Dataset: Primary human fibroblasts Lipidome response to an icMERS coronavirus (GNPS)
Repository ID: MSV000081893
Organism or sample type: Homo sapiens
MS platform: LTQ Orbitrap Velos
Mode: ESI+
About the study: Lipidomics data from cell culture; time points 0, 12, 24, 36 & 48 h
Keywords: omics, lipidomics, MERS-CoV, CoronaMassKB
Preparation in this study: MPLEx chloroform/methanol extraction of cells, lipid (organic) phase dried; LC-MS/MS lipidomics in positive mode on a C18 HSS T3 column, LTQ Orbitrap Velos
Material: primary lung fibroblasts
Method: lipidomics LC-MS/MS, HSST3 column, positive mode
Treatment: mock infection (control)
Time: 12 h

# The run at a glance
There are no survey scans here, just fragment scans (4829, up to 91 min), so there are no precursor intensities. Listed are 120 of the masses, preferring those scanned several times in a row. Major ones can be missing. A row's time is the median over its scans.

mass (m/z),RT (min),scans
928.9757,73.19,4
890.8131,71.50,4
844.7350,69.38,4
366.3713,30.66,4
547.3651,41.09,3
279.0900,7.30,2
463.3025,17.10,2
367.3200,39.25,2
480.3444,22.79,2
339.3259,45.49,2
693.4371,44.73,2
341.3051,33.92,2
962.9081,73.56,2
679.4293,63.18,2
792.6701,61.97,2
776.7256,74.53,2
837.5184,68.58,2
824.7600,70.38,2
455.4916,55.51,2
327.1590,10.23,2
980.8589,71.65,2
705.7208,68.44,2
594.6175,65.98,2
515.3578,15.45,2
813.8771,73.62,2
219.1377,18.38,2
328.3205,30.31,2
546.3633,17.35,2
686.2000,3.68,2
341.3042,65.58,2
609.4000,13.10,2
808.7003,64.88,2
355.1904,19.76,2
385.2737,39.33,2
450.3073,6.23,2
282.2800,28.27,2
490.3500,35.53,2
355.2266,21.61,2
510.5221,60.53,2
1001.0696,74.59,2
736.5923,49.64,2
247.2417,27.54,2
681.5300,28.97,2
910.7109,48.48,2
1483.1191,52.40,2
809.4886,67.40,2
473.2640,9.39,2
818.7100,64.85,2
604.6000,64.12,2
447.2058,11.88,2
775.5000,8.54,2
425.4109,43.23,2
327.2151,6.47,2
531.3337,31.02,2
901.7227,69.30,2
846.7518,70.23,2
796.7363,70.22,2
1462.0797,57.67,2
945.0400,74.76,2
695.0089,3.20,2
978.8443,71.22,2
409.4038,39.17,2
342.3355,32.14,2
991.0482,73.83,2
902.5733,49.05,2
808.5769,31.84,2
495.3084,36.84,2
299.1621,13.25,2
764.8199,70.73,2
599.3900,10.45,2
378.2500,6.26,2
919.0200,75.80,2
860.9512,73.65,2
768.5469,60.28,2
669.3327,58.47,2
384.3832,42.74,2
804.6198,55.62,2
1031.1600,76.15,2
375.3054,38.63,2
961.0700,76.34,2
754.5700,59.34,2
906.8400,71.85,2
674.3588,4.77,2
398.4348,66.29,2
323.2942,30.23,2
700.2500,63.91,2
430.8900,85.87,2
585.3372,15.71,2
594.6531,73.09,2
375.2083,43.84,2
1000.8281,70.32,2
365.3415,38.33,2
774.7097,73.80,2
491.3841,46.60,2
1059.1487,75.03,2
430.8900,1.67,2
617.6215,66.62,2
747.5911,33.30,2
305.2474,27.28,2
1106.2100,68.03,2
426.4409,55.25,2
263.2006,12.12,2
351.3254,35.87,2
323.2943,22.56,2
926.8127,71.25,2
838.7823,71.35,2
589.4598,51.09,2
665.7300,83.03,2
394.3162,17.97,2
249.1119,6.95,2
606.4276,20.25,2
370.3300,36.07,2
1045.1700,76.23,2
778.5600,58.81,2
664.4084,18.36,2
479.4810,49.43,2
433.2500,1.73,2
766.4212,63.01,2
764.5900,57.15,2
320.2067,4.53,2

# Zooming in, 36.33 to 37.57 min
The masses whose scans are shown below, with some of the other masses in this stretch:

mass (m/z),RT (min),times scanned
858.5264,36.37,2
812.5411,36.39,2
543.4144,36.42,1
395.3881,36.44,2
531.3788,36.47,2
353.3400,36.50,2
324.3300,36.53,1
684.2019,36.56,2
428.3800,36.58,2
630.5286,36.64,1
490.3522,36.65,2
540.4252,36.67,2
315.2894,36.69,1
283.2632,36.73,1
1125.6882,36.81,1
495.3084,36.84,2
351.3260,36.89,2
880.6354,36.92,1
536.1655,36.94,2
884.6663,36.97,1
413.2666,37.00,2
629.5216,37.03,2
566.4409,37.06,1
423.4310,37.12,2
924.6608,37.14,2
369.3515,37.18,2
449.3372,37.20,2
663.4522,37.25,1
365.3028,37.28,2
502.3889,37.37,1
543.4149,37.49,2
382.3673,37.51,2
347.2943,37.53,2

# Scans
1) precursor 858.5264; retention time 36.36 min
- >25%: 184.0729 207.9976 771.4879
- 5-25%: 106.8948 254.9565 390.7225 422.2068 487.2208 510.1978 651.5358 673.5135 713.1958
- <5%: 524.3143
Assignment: Ion formula probably C46H78NNaO10P+. Class: Glycerophospholipids.
Peaks: 207.9976 C3H8NNaO6P+

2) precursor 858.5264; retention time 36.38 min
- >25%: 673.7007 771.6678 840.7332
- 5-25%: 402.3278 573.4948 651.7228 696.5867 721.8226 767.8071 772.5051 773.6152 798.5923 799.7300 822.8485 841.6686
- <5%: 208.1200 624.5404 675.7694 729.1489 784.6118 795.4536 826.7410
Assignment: Ion formula probably C46H78NNaO10P+. A better scan would help confirm this. Some main peaks are unassigned, so the spectrum may be mixed.

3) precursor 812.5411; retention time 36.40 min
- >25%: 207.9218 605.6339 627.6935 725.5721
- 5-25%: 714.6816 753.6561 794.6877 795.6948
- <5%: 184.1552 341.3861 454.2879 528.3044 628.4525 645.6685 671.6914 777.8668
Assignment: Ion formula probably C44H79NO10P+. Some main peaks are unassigned, so the spectrum may be mixed.

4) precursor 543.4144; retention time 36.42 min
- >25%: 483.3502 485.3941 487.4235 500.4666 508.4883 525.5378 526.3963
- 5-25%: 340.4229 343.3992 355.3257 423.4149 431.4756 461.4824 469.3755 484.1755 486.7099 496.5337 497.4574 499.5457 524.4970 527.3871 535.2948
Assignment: Ion formula probably C33H55N2O4+. A better scan would help confirm this.

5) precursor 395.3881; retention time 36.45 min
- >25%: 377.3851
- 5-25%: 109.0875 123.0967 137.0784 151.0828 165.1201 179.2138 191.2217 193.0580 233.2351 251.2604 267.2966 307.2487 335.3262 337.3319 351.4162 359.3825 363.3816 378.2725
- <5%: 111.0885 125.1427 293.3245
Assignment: Ion formula C26H51O2+; adduct and structure open. A better scan would help confirm this. Some main peaks are unassigned, so the spectrum may be mixed.

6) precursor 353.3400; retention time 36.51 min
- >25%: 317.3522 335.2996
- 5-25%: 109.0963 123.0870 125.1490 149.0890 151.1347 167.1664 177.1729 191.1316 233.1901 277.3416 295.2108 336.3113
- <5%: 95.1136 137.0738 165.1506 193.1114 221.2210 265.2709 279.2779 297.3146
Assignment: Ion formula C23H45O2+; adduct and structure open. A better scan would help confirm this. Some main peaks are unassigned, so the spectrum may be mixed.

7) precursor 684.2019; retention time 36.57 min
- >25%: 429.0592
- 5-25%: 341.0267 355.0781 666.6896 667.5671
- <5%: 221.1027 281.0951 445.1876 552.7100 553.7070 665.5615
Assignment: Likely siloxane background ion. A better scan would help confirm this.

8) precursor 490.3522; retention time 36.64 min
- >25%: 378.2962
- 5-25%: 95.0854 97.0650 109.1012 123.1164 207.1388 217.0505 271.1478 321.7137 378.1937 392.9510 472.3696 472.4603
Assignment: Ion formula probably C29H48NO5+.
Peaks: 95.0854 C7H11+; 97.0650 C6H9O+; 109.1012 C8H13+; 123.1164 C9H15+; 207.1388 C13H19O2+; 217.0505 C12H9O4+; 378.2962 C23H40NO3+

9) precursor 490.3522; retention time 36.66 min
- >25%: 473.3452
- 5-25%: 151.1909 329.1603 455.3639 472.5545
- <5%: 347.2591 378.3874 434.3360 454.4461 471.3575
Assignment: Candidate ion formulas, none certain: C29H48NO5+, score 0.08.

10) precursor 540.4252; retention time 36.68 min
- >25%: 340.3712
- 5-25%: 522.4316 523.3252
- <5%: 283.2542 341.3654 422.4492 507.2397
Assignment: Ion formula C31H58NO6+; adduct and structure open. Class: Fatty Acyls. A better scan would help confirm this.

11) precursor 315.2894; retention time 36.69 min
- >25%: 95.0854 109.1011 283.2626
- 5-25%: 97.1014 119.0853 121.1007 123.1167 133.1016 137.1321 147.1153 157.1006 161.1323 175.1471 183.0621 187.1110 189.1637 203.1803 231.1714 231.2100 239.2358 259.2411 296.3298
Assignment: [M+H]+ of C19H38O3; a weak lead is 2-methoxyethyl hexadecanoate, CCCCCCCCCCCCCCCC(=O)OCCOC or something close to it.
Peaks: 95.0854 C7H11+; 97.1014 C7H13+; 109.1011 C8H13+; 119.0853 C9H11+; 121.1007 C9H13+; 123.1167 C9H15+; 133.1016 C10H13+; 137.1321 C10H17+; 147.1153 C11H15+; 161.1323 C12H17+; 231.2100 C17H27+; 239.2358 C16H31O+; 283.2626 C18H35O2+
Candidates for C19H38O3 [M+H]+, with the chance of each: 0.18 2-methoxyethyl hexadecanoate, CCCCCCCCCCCCCCCC(=O)OCCOC; 0.82 something else

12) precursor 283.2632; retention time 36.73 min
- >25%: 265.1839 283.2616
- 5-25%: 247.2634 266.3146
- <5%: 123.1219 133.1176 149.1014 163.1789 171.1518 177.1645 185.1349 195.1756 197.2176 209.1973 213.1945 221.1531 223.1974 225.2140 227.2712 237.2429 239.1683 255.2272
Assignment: Ion formula C18H35O2+; adduct and structure open. A better scan would help confirm this.

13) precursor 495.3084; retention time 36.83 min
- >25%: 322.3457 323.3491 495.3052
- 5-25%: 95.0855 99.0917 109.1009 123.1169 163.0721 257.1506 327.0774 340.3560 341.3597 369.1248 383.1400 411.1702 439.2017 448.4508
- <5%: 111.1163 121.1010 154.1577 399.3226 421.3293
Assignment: Small ions: 154.1577 C10H20N+, 123.1169 C9H15+, 121.1010 C9H13+, 111.1163 C8H15+, 109.1009 C8H13+, 99.0917 C5H11N2+, 95.0855 C7H11+.

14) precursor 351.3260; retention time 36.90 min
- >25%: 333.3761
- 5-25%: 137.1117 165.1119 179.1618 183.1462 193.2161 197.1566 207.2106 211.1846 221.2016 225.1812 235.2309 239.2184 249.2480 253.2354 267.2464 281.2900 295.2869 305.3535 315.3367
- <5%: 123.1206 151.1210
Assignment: Ion formula C23H43O2+; adduct and structure open. A better scan would help confirm this. Some main peaks are unassigned, so the spectrum may be mixed.

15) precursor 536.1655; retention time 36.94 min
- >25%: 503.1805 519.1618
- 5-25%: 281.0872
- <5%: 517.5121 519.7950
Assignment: Likely siloxane background ion. A better scan would help confirm this.

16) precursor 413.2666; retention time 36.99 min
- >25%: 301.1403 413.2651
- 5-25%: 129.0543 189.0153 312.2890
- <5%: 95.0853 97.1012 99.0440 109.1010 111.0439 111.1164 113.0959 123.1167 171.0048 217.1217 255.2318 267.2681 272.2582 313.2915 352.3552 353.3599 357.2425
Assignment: [M+Na]+ of C24H38O4; a weak lead is Dioctyl Phthalate, CCCCCCCCOC(=O)c1ccccc1C(=O)OCCCCCCCC or something close to it. Class: Benzene and substituted derivatives.
Peaks: 95.0853 C7H11+; 97.1012 C7H13+; 109.1010 C8H13+; 111.0439 C6H7O2+; 113.0959 C7H13O+; 123.1167 C9H15+; 129.0543 C6H9O3+; 189.0153 C8H6NaO4+; 255.2318 C16H31O2+; 301.1403 C16H22NaO4+; 413.2651 C24H38NaO4+ (precursor)

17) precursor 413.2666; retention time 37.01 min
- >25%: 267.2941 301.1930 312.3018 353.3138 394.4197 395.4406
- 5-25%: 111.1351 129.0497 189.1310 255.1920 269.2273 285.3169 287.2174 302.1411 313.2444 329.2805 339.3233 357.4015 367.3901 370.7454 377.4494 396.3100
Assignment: Ion formula probably C24H38NaO4+. A better scan would help confirm this.

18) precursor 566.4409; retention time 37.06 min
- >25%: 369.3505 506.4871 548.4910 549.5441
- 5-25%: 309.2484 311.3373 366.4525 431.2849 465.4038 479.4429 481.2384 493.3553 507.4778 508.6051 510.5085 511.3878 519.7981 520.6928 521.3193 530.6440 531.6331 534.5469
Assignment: Ion formula probably C33H60NO6+. Some main peaks are unassigned, so the spectrum may be mixed.

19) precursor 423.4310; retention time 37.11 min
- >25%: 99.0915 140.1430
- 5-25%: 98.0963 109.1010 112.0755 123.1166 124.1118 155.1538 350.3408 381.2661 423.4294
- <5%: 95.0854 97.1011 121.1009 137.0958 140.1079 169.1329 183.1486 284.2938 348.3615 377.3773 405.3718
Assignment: Likely formula C27H54N2O ([M+H]+, ion C27H55N2O+).
Peaks: 95.0854 C7H11+; 98.0963 C6H12N+; 99.0915 C5H11N2+; 109.1010 C8H13+; 112.0755 C6H10NO+; 123.1166 C9H15+; 124.1118 C8H14N+; 140.1430 C9H18N+; 155.1538 C9H19N2+; 284.2938 C18H38NO+; 350.3408 C23H44NO+; 423.4294 C27H55N2O+ (precursor)
Candidates for C27H54N2O [M+H]+, with the chance of each: 0.38 N-(2,2,6,6-tetramethylpiperidin-4-yl)octadecanamide, CCCCCCCCCCCCCCCCCC(=O)NC1CC(C)(C)NC(C)(C)C1; 0.62 something else

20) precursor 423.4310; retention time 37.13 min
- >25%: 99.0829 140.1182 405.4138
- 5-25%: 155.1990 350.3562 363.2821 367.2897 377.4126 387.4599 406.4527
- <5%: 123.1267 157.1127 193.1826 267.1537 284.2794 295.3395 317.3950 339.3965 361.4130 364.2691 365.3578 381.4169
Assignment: Ion formula probably C27H55N2O+. A better scan would help confirm this. Some main peaks are unassigned, so the spectrum may be mixed.

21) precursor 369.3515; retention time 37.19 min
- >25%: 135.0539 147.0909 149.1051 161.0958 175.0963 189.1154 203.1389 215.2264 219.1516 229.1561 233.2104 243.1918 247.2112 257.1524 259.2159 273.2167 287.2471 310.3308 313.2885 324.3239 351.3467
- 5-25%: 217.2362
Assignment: Ion formula C27H45+; adduct and structure open. A better scan would help confirm this. Some main peaks are unassigned, so the spectrum may be mixed.

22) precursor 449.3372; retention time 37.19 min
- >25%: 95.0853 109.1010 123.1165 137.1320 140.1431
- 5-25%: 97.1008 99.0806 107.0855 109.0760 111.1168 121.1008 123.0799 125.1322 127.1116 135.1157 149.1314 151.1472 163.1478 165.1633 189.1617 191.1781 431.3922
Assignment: Small ions: 165.1633 C12H21+, 163.1478 C12H19+, 140.1431 C9H18N+, 137.1320 C10H17+, 125.1322 C9H17+, 123.1165 C9H15+, 121.1008 C9H13+, 111.1168 C8H15+, 109.1010 C8H13+, 109.0760 C6H9N2+, 107.0855 C8H11+, 97.1008 C7H13+, 95.0853 C7H11+. Candidate ion formulas, none certain: C26H45N2O4+, score 0.46.

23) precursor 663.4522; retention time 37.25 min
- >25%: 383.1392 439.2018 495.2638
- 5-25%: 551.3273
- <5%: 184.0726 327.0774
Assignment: Likely Tris(2,4-di-tert-butylphenyl)phosphate, CC(C)(C)c1ccc(OP(=O)(Oc2ccc(C(C)(C)C)cc2C(C)(C)C)Oc2ccc(C(C)(C)C)cc2C(C)(C)C)c(C(C)(C)C)c1 or a close isomer (C42H63O4P, [M+H]+). Class: Organic phosphoric acids and derivatives.
Peaks: 383.1392 C22H24O4P+; 439.2018 C26H32O4P+; 495.2638 C30H40O4P+; 551.3273 C34H48O4P+
Candidates for C42H63O4P [M+H]+, with the chance of each: 0.43 Tris(2,4-di-tert-butylphenyl)phosphate, CC(C)(C)c1ccc(OP(=O)(Oc2ccc(C(C)(C)C)cc2C(C)(C)C)Oc2ccc(C(C)(C)C)cc2C(C)(C)C)c(C(C)(C)C)c1; 0.03 tris(3,5-ditert-butylphenyl) phosphate, CC(C)(C)c1cc(OP(=O)(Oc2cc(C(C)(C)C)cc(C(C)(C)C)c2)Oc2cc(C(C)(C)C)cc(C(C)(C)C)c2)cc(C(C)(C)C)c1; 0.54 something else

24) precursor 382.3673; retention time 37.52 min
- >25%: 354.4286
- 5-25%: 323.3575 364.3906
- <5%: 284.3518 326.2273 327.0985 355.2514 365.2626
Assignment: Ion formula probably C24H48NO2+. Some main peaks are unassigned, so the spectrum may be mixed.

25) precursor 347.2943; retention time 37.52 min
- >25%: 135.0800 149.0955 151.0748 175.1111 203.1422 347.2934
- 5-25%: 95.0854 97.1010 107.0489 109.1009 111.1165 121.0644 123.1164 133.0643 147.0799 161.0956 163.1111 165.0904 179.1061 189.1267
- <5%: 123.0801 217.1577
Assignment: Ion formula C23H39O2+; adduct and structure open.
Peaks: 95.0854 C7H11+; 97.1010 C7H13+; 107.0489 C7H7O+; 109.1009 C8H13+; 111.1165 C8H15+; 121.0644 C8H9O+; 123.1164 C9H15+; 133.0643 C9H9O+; 135.0800 C9H11O+; 147.0799 C10H11O+; 149.0955 C10H13O+; 151.0748 C9H11O2+; 161.0956 C11H13O+; 163.1111 C11H15O+; 165.0904 C10H13O2+; 175.1111 C12H15O+; 179.1061 C11H15O2+; 189.1267 C13H17O+; 203.1422 C14H19O+; 347.2934 C23H39O2+ (precursor)

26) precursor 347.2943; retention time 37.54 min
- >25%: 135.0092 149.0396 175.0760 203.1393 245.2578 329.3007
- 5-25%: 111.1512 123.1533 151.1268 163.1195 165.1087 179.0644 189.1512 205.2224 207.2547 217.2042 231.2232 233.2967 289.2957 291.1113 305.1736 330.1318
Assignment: Ion formula C23H39O2+; adduct and structure open. A better scan would help confirm this.

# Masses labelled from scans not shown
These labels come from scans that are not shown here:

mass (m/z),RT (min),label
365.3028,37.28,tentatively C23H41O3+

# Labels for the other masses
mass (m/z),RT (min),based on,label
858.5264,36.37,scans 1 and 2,tentatively C46H78NNaO10P+
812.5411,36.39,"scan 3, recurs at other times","tentatively C44H79NO10P+ (the spectrum may be mixed) (perhaps background, or a peak's tail)"
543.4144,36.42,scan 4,tentatively C33H55N2O4+
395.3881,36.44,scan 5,probably C26H51O2+ (the spectrum may be mixed)
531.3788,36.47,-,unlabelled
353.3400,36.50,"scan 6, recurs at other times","probably C23H45O2+ (the spectrum may be mixed) (perhaps background, or a peak's tail)"
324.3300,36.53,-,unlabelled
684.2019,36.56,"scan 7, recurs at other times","probably a siloxane background ion (perhaps background, or a peak's tail)"
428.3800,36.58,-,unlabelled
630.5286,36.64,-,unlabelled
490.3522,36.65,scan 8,tentatively C29H48NO5+
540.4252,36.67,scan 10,probably C31H58NO6+
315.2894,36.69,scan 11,"tentatively 2-methoxyethyl hexadecanoate or an isomer, C19H38O3 [M+H]+, usually a lab contaminant"
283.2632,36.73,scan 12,probably C18H35O2+
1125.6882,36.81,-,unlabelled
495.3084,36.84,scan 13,unlabelled
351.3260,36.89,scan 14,probably C23H43O2+ (the spectrum may be mixed)
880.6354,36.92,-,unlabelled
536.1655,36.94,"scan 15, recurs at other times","probably a siloxane background ion (perhaps background, or a peak's tail)"
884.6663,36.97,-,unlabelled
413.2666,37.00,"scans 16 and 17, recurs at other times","tentatively Dioctyl Phthalate or an isomer, C24H38O4 [M+Na]+, usually a lab contaminant (perhaps background, or a peak's tail)"
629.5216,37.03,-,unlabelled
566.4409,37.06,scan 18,tentatively C33H60NO6+ (the spectrum may be mixed)
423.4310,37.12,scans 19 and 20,probably C27H54N2O [M+H]+
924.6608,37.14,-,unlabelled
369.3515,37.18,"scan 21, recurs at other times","probably C27H45+ (the spectrum may be mixed) (perhaps background, or a peak's tail)"
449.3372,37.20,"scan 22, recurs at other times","unlabelled (perhaps background, or a peak's tail)"
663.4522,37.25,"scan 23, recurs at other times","likely Tris(2,4-di-tert-butylphenyl)phosphate or an isomer, C42H63O4P [M+H]+, usually a lab contaminant (perhaps background, or a peak's tail)"
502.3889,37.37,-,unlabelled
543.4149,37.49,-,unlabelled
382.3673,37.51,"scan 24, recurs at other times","tentatively C24H48NO2+ (the spectrum may be mixed) (perhaps background, or a peak's tail)"
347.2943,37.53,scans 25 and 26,C23H39O2+